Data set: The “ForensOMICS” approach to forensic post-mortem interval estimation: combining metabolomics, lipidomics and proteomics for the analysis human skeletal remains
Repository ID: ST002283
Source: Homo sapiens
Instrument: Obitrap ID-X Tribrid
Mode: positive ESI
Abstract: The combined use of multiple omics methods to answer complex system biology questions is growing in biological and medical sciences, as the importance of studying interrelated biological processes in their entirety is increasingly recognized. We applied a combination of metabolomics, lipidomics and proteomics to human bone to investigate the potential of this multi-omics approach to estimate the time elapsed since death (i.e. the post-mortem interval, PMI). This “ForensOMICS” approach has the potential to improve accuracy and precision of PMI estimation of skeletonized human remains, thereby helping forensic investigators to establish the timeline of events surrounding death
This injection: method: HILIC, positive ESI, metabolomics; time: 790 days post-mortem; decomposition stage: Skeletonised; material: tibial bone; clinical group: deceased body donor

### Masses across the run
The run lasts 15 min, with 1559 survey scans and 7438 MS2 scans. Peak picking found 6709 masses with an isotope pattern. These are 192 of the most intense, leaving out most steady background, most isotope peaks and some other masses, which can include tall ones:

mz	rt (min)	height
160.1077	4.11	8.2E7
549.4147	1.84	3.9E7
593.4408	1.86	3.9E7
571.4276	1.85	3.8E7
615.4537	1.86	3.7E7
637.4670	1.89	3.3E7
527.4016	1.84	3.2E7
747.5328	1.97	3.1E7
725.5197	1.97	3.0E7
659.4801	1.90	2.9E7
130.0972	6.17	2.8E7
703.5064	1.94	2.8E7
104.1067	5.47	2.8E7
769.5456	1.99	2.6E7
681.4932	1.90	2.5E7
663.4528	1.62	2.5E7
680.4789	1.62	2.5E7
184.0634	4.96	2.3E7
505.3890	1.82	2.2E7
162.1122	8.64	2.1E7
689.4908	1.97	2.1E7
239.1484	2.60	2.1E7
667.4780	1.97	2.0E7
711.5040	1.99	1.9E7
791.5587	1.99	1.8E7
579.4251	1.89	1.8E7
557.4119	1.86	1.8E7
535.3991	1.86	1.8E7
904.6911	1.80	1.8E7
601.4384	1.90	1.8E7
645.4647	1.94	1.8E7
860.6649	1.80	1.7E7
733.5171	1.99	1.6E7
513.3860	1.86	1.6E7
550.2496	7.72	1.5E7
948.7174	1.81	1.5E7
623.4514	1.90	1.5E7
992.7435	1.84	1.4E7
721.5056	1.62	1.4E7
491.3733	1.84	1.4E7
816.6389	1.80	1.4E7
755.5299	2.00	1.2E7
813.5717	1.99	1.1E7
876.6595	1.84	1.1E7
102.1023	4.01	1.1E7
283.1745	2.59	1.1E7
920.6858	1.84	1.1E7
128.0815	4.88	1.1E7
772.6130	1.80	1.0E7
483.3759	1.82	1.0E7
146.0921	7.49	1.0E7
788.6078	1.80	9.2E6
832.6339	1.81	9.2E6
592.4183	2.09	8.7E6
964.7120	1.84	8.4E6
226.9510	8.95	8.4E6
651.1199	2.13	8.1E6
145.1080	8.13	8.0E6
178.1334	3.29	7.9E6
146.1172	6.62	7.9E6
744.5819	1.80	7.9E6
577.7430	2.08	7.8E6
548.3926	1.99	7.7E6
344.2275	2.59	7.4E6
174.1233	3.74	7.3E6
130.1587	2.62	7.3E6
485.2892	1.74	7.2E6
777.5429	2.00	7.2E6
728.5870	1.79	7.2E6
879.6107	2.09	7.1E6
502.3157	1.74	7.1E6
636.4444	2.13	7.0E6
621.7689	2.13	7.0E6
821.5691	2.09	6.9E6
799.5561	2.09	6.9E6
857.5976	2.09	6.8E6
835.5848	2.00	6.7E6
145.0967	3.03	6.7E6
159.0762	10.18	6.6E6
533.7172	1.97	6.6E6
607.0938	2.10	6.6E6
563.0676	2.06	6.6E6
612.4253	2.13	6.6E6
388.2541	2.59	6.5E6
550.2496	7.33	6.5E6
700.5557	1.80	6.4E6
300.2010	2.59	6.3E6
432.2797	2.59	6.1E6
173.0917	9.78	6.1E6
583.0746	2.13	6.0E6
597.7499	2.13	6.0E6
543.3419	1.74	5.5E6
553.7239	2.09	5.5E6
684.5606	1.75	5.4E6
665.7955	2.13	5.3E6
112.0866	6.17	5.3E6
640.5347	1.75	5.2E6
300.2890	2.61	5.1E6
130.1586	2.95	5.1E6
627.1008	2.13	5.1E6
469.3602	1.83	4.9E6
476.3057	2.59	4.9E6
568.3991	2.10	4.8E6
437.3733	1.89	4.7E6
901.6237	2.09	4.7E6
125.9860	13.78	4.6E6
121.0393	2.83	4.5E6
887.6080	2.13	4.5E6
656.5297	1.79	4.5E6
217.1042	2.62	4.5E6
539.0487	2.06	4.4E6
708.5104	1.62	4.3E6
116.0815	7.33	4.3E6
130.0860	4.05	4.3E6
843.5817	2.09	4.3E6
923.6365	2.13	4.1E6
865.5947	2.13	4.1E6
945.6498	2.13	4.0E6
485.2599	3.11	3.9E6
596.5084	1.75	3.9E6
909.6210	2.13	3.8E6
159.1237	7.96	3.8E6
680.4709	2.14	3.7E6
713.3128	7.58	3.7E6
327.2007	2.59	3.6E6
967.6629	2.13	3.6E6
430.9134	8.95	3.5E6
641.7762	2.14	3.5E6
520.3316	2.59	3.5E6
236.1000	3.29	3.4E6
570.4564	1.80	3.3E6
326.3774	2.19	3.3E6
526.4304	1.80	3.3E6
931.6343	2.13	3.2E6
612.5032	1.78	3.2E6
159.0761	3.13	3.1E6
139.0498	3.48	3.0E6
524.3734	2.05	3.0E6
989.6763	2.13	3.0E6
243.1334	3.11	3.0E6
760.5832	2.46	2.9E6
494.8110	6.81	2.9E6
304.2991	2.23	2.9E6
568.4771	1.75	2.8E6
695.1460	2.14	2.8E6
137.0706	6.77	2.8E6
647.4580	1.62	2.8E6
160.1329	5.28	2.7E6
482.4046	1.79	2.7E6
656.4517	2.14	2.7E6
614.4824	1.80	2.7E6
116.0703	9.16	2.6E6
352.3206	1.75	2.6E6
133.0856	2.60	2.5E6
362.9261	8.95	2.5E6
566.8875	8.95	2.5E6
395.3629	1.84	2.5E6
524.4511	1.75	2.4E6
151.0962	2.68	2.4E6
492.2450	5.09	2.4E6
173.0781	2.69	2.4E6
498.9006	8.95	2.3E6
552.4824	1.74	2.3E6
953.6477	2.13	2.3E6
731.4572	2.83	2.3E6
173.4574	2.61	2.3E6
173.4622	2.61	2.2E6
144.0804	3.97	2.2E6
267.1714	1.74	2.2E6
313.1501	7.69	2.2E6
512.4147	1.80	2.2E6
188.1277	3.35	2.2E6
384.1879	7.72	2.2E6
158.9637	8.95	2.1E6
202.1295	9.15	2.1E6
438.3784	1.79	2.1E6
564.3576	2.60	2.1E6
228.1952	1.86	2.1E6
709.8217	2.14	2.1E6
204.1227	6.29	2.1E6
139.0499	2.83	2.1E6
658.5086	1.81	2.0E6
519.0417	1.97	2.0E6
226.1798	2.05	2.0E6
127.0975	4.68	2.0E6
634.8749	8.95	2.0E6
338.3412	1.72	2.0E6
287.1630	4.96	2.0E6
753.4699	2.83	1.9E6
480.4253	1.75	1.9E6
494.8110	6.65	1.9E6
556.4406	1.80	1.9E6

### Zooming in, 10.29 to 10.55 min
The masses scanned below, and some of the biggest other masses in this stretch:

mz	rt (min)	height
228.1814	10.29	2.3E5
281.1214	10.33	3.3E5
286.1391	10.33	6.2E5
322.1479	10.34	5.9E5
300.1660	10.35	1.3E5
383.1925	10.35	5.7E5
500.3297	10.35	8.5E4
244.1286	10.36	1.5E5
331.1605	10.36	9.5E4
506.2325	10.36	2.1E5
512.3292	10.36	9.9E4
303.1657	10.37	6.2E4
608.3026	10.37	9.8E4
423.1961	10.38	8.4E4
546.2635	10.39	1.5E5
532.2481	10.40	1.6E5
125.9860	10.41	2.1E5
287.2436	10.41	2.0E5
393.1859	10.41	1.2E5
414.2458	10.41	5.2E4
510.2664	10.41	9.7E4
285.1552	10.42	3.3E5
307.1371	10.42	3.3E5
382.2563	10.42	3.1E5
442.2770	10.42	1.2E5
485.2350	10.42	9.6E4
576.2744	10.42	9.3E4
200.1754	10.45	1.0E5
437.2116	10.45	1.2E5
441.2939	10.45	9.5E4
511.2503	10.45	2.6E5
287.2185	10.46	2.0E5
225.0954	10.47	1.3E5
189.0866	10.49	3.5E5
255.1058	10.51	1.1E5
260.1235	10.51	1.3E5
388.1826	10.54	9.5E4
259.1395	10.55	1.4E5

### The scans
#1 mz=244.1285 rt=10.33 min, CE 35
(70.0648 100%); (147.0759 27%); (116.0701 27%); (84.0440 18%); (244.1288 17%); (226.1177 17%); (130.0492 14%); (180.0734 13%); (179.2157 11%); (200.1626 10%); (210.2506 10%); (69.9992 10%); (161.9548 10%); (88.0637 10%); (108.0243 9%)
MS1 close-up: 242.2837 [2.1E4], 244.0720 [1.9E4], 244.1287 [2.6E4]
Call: C10H18N3O4+; most likely C10H17N3O4 as [M+H]+. No structure assigned. Confidence 0.73. Class: Carboxylic acids and derivatives.
Candidates for C10H17N3O4 [M+H]+, with the chance of each: Pro-Gln, NC(=O)CCC(NC(=O)C1CCCN1)C(=O)O 12%; Pro-Gly-Ala, CC(NC(=O)CNC(=O)C1CCCN1)C(=O)O 5%; Prolyl-Gamma-glutamate, NC(CCC(=O)NC(=O)C1CCCN1)C(=O)O 4%; other 79%
Peaks: 70.0648 C4H8N+ (loss of C6H10N2O4); 84.0440 C4H6NO+ (loss of C6H12N2O3); 116.0701 C5H10NO2+ (loss of C5H8N2O2); 130.0492 C5H8NO3+ (loss of C5H10N2O); 147.0759 C5H11N2O3+ (loss of C5H7NO); 226.1177 C10H16N3O3+ (loss of H2O); 244.1288 C10H18N3O4+ (precursor)

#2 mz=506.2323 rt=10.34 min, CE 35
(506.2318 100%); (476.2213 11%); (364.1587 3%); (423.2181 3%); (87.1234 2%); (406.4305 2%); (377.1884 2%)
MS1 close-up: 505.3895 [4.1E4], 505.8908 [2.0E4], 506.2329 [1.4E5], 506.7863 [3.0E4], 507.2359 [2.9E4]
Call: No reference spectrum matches. Formula: undetermined. Mass differences fit CH2O to 476.2213, C5H7NO3 to 377.1884.

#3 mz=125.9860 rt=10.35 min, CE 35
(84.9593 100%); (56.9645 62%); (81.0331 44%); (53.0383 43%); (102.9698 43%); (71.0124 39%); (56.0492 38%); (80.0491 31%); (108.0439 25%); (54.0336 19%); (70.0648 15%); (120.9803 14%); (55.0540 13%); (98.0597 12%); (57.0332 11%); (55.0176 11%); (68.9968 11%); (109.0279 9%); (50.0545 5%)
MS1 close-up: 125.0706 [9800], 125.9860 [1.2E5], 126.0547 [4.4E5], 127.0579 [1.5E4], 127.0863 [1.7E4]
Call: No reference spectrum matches. Formula: undetermined. The spectrum may be mixed.

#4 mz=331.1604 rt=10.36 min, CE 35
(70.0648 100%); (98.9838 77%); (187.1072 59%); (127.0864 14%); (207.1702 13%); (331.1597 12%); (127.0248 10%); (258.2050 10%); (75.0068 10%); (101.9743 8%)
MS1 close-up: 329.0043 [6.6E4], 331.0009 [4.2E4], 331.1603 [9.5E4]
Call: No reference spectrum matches. Formula: undetermined.

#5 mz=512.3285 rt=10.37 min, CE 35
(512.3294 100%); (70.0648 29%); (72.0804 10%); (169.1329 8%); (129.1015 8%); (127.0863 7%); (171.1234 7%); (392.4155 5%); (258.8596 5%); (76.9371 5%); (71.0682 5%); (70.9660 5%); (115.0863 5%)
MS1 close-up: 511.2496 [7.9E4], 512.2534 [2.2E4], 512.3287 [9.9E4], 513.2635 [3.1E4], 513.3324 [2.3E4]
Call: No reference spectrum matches. Formula: undetermined.

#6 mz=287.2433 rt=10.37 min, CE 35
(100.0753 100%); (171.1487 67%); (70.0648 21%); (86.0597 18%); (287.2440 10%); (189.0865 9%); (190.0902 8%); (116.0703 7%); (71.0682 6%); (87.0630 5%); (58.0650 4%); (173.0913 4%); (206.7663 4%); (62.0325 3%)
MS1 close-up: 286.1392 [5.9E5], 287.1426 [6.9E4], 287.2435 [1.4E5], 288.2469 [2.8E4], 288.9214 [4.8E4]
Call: Tentatively N1,N12-Diacetylspermine, CC(=O)NCCCNCCCCNCCCNC(C)=O (C14H30N4O2, [M+H]+). Confidence 0.70. Class: Carboximidic acids and derivatives.
Candidates for C14H30N4O2 [M+H]+, with the chance of each: N1,N12-Diacetylspermine, CC(=O)NCCCNCCCCNCCCNC(C)=O 70%; other 30%
Peaks: 58.0650 C3H8N+; 70.0648 C4H8N+; 86.0597 C4H8NO+; 100.0753 C5H10NO+ (loss of C9H21N3O); 116.0703 C5H10NO2+ (loss of C9H21N3); 171.1487 C9H19N2O+ (loss of C5H12N2O); 287.2440 C14H31N4O2+ (precursor)

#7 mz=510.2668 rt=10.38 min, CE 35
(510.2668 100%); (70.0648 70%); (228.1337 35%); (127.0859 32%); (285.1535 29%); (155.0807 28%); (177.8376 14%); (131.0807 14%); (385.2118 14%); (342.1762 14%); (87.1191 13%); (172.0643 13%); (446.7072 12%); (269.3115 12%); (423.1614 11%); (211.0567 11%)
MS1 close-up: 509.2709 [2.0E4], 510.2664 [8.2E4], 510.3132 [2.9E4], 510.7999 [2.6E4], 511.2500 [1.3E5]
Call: C22H36N7O7+; most likely C22H35N7O7 as [M+H]+. No structure assigned. Confidence 0.78. Class: Polypeptides. This scan alone may not settle the call.
Peaks: 70.0648 C4H8N+; 127.0859 C6H11N2O+; 131.0807 C5H11N2O2+; 155.0807 C7H11N2O2+; 211.0567 C6H7N6O3+; 228.1337 C10H18N3O3+; 285.1535 C10H19N7O3+•; 342.1762 C14H24N5O5+ (loss of C8H12N2O2); 423.1614 C17H23N6O7+ (loss of C5H13N); 510.2668 C22H36N7O7+ (precursor)

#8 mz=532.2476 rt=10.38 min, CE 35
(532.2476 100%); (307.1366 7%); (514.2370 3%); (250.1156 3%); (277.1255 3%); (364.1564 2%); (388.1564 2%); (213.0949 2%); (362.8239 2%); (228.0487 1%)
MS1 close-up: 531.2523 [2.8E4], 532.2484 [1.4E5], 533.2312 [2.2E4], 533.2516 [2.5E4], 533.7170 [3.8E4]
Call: Appears at about the same time as scan 7, and together they fit one molecule, C22H35N7O7, as [M+H]+ there and [M+Na]+ here. So this ion is probably C22H35N7NaO7+.
Peaks: 213.0949 C6H14N4NaO3+; 250.1156 C10H17N3NaO3+; 307.1366 C12H20N4NaO4+; 364.1564 C11H22N7O7+ (loss of C11H13Na); 388.1564 C13H22N7O7+ (loss of C9H13Na); 514.2370 C22H33N7NaO6+ (loss of H2O); 532.2476 C22H35N7NaO7+ (precursor)

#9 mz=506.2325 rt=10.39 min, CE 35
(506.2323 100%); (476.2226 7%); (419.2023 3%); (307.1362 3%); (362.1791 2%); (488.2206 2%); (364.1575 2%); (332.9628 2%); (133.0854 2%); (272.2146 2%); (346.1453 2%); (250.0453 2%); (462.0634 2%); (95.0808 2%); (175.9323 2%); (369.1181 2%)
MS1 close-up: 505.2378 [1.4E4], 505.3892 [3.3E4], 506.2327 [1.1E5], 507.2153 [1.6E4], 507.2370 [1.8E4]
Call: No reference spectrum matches. Formula: undetermined. Mass differences fit H2O to 488.2206.

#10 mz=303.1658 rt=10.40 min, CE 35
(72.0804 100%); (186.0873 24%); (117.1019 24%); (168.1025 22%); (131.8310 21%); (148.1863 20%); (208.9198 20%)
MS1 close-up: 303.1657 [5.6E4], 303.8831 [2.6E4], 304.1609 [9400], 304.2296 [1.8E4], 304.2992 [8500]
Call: Ion formula C12H23N4O5+; adduct and structure open. This ion alone may not settle the call. Confidence 0.96.
Peaks: 72.0804 C4H10N+; 117.1019 C5H13N2O+ (loss of C7H10N2O4); 186.0873 C7H12N3O3+ (loss of C5H11NO2)

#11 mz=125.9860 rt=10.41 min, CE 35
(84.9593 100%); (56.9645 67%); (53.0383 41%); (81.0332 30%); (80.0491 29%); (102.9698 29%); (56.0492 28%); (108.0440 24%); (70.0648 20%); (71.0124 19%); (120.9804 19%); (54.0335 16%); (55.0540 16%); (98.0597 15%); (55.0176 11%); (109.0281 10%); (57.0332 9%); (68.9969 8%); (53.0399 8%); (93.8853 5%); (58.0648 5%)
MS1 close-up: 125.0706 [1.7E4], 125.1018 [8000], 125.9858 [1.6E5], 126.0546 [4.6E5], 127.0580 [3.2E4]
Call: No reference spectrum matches. Formula: undetermined. The spectrum may be mixed.

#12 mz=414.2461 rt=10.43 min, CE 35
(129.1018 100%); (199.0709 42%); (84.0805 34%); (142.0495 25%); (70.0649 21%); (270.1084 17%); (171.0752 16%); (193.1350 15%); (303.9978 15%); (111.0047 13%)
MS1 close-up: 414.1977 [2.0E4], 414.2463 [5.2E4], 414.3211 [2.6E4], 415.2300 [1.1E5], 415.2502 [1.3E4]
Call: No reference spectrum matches. Formula: undetermined.

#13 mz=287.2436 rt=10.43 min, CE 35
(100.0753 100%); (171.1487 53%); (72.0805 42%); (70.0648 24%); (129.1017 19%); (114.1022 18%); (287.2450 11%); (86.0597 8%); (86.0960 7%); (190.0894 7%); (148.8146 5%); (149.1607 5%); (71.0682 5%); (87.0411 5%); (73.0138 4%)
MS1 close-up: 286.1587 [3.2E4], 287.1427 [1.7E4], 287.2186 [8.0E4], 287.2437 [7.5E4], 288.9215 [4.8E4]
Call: C14H31N4O2+; most likely C14H30N4O2 as [M+H]+. No structure assigned. Confidence 0.95.
Candidates for C14H30N4O2 [M+H]+, with the chance of each: N1,N12-Diacetylspermine, CC(=O)NCCCNCCCCNCCCNC(C)=O 41%; CC(=O)N(CCCN)CCCCN(CCCN)C(C)=O 4%; other 55%
Peaks: 70.0648 C4H8N+; 72.0805 C4H10N+; 86.0597 C4H8NO+; 86.0960 C5H12N+; 100.0753 C5H10NO+ (loss of C9H21N3O); 114.1022 C5H12N3+ (loss of C9H19NO2); 129.1017 C6H13N2O+ (loss of C8H18N2O); 171.1487 C9H19N2O+ (loss of C5H12N2O); 287.2450 C14H31N4O2+ (precursor)

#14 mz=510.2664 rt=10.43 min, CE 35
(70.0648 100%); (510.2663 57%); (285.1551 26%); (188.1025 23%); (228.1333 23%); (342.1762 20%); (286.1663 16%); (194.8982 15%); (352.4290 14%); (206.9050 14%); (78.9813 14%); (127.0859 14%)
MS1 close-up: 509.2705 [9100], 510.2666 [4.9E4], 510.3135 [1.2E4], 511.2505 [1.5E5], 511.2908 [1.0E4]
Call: C22H36N7O7+; most likely C22H35N7O7 as [M+H]+. No structure assigned. Confidence 0.78. Class: Polypeptides. This scan alone may not settle the call.
Peaks: 70.0648 C4H8N+; 127.0859 C6H11N2O+; 188.1025 C7H14N3O3+; 228.1333 C10H18N3O3+; 285.1551 C12H21N4O4+; 286.1663 C17H22N2O2+•; 342.1762 C14H24N5O5+ (loss of C8H12N2O2); 510.2663 C22H36N7O7+ (precursor)

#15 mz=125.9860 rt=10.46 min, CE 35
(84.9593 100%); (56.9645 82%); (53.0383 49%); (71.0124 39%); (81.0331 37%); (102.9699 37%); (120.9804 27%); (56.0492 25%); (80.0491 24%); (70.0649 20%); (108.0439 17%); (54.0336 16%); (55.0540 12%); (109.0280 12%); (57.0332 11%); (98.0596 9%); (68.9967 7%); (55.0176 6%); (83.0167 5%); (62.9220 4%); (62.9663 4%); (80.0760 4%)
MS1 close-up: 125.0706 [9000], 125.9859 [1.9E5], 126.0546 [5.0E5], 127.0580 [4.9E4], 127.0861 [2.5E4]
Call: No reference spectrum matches. Formula: undetermined. The spectrum may be mixed.

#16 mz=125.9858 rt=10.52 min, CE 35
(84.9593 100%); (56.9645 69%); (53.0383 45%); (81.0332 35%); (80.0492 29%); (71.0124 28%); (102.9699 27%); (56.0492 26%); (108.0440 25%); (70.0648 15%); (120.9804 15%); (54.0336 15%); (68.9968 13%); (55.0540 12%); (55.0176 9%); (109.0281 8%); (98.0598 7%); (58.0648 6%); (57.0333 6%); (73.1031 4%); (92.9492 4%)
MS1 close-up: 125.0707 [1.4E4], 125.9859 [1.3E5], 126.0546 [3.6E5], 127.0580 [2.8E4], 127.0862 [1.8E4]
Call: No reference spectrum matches. Formula: undetermined. The spectrum may be mixed.

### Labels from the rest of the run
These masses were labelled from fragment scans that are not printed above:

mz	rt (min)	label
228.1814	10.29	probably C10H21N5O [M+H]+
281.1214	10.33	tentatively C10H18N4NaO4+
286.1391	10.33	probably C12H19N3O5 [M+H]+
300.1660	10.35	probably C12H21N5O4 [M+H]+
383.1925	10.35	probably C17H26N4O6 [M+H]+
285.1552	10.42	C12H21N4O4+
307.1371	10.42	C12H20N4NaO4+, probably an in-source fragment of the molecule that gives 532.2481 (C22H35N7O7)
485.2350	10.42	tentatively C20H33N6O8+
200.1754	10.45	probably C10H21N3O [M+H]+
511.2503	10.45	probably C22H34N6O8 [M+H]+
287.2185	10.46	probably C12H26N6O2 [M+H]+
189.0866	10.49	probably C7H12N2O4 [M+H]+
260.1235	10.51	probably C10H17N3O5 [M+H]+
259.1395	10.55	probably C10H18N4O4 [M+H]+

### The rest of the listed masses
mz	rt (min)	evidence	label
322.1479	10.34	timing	probably [M+Na]+ of the molecule that gives 300.1660 (C12H21N5O4)
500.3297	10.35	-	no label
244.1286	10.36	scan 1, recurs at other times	probably C10H17N3O4 [M+H]+ (perhaps background, or a peak's tail)
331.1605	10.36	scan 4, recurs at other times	no label (perhaps background, or a peak's tail)
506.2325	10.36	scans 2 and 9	no label
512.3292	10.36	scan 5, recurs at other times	no label (perhaps background, or a peak's tail)
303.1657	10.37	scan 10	probably C12H23N4O5+
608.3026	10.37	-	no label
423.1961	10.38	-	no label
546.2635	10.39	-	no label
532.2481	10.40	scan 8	probably C22H35N7O7 [M+Na]+
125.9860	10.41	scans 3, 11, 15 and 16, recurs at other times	no label (perhaps background, or a peak's tail)
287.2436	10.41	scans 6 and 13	tentatively N1,N12-Diacetylspermine, C14H30N4O2 [M+H]+
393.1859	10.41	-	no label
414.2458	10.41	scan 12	no label
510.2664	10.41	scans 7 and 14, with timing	probably [M+H]+ of the molecule that gives 532.2481 (C22H35N7O7)
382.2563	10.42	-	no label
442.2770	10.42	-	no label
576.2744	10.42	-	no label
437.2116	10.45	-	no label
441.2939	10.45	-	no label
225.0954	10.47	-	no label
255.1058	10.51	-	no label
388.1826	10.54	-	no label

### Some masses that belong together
- At 10.35 min, 2 masses probably come from one molecule, C12H21N5O4: 300.1660 [M+H]+ and 322.1479 [M+Na]+.
- At 10.40 min, 3 masses probably come from one molecule, C22H35N7O7: 532.2481 [M+Na]+, 510.2664 [M+H]+ and 307.1371 fragment.